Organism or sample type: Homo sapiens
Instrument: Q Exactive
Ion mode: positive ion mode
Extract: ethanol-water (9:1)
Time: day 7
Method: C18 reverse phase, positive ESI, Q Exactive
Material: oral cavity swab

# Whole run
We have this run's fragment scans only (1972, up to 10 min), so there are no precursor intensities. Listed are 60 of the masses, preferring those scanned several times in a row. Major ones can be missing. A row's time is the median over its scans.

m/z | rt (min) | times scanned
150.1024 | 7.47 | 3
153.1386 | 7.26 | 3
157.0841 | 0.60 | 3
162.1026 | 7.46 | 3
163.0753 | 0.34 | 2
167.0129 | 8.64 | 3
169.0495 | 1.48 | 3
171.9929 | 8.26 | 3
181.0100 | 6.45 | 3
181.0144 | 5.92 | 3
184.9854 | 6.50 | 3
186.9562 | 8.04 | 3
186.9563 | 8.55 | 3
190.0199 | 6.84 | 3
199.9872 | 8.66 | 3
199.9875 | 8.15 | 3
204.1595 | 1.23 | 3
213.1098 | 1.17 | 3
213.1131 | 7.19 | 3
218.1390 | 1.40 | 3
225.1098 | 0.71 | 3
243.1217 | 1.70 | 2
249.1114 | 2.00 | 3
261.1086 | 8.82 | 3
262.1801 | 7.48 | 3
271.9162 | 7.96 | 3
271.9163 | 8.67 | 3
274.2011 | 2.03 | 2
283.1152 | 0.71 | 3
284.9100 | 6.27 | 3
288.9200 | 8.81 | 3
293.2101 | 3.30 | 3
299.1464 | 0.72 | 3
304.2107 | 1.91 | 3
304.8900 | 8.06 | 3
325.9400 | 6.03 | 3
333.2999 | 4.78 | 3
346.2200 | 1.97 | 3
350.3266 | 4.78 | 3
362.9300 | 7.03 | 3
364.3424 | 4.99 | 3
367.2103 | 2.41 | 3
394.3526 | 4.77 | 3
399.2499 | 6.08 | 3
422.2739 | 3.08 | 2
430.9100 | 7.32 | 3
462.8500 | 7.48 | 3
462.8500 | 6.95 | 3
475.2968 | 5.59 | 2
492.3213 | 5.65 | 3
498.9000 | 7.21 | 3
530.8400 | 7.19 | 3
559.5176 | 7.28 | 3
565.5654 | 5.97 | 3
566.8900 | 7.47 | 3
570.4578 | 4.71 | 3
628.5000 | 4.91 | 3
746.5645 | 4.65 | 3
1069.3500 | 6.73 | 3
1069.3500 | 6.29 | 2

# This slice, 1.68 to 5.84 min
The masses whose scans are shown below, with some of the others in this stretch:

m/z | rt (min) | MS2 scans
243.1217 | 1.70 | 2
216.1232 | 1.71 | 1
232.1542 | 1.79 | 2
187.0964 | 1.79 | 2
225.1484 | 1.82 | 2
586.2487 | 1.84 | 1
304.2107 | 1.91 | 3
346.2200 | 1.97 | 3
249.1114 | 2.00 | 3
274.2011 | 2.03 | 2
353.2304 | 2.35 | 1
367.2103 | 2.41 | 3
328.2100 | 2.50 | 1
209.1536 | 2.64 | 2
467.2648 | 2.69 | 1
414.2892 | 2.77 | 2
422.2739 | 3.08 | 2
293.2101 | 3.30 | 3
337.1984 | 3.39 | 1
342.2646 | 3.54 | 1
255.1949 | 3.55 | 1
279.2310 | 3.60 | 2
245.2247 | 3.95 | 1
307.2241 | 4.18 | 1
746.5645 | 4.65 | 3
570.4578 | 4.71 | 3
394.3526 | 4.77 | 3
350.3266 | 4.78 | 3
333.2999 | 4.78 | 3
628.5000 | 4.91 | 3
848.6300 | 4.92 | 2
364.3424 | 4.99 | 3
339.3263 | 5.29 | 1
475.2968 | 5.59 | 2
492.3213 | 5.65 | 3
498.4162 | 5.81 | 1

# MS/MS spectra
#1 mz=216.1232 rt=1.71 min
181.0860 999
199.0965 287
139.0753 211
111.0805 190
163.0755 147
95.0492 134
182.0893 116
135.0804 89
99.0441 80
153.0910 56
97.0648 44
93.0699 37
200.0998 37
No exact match. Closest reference: methyl 3,4,5-trihydroxycyclohexene-1-carboxylate, COC(=O)C1=CC(O)C(O)C(O)C1 ([M+CH3CN+H]+ 230.1023), shifted by -13.9793 (+H2 -O). That gives C8H14O4 ([M+CH3CN+H]+). The scaffold is a hypothesis.

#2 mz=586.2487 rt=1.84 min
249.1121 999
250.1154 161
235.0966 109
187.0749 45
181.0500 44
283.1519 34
Peaks explained: 249.1121 C14H17O4+, 235.0966 C13H15O4+, 187.0749 C12H11O2+, 181.0500 C9H9O4+. Likely formula C27H36O13 ([M+NH4]+, ion C27H40NO13+).

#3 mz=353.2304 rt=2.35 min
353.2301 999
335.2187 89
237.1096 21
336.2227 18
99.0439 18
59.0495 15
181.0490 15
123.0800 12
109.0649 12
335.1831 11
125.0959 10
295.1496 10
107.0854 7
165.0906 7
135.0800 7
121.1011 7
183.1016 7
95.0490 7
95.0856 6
Peaks explained: 335.2187 C18H32NaO4+, 237.1096 C11H18NaO4+, 99.0439 C5H7O2+, 59.0495 C3H7O+. Likely formula C18H34O5 ([M+Na]+, ion C18H34NaO5+).

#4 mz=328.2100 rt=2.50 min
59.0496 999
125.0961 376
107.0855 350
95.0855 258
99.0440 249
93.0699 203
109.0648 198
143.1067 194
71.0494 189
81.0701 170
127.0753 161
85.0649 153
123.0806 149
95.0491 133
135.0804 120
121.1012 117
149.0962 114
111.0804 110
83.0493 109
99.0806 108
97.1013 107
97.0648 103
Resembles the [M+NH4]+ spectrum of a known compound (CC=CC1=C(CO)C(=O)C2(C(O)C=C(C)C)OC2C1O, m/z 298.1649); the precursor differs by +C2H6. Likely C17H26O5, observed as [M+NH4]+. The link is tentative.

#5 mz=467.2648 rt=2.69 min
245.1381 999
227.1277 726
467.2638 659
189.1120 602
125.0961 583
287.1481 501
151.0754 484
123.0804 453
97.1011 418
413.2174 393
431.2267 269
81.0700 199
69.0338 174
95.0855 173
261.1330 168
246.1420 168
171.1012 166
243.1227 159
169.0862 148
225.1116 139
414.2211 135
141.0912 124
Level 4: C25H39O8+.

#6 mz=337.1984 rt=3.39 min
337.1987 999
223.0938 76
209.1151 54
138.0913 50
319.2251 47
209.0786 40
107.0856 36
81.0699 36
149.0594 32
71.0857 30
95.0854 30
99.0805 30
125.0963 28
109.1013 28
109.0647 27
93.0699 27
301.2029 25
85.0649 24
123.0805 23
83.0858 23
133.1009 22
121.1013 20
Ion formula C17H30NaO5+; adduct and structure open. Another ion of the same compound would help confirm this.

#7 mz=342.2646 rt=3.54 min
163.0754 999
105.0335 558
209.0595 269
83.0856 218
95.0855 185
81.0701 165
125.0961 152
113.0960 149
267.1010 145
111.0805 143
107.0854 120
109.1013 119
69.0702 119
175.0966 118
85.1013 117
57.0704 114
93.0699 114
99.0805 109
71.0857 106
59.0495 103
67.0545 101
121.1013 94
Ion formula C19H36NO4+; adduct and structure open.

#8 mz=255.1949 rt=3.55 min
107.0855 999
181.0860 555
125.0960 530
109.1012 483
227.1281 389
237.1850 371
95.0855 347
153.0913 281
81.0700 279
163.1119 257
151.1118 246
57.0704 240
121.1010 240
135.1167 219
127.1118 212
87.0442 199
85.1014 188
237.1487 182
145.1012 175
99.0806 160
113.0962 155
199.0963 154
Fragments: 125.0960 C8H13O+, 109.1012 C8H13+, 107.0855 C8H11+. Likely formula C15H26O3 ([M+H]+, ion C15H27O3+).

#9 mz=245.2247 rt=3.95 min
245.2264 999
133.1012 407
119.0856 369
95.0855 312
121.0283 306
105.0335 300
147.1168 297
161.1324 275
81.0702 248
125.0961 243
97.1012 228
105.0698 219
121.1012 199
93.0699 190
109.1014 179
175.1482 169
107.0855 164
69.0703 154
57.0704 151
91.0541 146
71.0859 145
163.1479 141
Ion formula C18H29+; adduct and structure open.

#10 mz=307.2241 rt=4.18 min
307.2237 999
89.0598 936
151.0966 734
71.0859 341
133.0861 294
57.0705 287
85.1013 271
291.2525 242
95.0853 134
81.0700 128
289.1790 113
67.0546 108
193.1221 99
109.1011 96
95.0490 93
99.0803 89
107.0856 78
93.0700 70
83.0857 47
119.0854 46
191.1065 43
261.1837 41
Ion formula C17H32NaO3+; adduct and structure open. Another ion of the same compound would help confirm this.

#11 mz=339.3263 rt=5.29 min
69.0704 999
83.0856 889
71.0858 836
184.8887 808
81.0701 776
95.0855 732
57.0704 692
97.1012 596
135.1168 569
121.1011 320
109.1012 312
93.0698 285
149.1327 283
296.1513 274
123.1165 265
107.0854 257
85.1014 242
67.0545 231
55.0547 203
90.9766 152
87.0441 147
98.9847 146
Likely formula C22H42O2 ([M+H]+, ion C22H43O2+).

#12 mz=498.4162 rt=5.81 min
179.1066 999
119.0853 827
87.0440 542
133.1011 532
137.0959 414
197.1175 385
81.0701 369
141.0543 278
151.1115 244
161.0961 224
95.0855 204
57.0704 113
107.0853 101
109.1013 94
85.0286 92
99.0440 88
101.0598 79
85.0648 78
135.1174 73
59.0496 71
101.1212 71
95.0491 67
Ion formula probably C29H56NO5+. Another ion of the same compound would help confirm this.

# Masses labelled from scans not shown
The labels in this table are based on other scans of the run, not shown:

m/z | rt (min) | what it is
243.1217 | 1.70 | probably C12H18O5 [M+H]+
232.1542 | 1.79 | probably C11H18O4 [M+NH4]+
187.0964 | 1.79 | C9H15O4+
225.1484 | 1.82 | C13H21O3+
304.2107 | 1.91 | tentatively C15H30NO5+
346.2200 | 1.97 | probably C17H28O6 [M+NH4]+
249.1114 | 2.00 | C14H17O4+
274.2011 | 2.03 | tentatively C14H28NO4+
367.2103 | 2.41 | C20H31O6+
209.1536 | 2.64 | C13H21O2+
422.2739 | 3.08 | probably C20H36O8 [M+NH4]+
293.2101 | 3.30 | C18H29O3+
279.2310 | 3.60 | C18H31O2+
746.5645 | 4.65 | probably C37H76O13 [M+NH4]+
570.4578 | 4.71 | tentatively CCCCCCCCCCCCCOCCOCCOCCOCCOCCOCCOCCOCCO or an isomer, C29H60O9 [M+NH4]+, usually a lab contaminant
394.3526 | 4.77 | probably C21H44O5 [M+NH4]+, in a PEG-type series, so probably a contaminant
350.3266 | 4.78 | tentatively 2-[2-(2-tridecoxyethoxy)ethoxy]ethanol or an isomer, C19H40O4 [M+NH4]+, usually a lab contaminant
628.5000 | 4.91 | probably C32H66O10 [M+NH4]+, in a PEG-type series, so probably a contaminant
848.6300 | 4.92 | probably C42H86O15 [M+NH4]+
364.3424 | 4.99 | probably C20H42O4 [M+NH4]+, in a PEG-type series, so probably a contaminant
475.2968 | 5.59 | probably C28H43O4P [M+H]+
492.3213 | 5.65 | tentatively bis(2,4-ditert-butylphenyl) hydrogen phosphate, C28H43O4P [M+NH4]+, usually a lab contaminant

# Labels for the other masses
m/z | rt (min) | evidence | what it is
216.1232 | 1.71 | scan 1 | probably C8H14O4 [M+CH3CN+H]+
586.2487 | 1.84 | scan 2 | probably C27H36O13 [M+NH4]+
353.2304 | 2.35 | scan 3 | probably C18H34O5 [M+Na]+
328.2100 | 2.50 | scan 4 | probably C17H26O5 [M+NH4]+
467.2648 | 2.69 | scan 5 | C25H39O8+
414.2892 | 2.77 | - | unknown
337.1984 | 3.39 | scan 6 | probably C17H30NaO5+
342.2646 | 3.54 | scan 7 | C19H36NO4+
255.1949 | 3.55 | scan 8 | probably C15H26O3 [M+H]+
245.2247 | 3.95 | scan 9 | C18H29+
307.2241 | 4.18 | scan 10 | probably C17H32NaO3+
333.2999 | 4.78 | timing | probably [M+H]+ of the molecule that gives 350.3266 (tentatively 2-[2-(2-tridecoxyethoxy)ethoxy]ethanol or an isomer), usually a lab contaminant
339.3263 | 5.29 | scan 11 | probably C22H42O2 [M+H]+
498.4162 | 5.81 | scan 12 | tentatively C29H56NO5+

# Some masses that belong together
- At 4.78 min, 2 masses probably come from one molecule, tentatively 2-[2-(2-tridecoxyethoxy)ethoxy]ethanol or an isomer (C19H40O4), usually a lab contaminant: 350.3266 [M+NH4]+ and 333.2999 [M+H]+.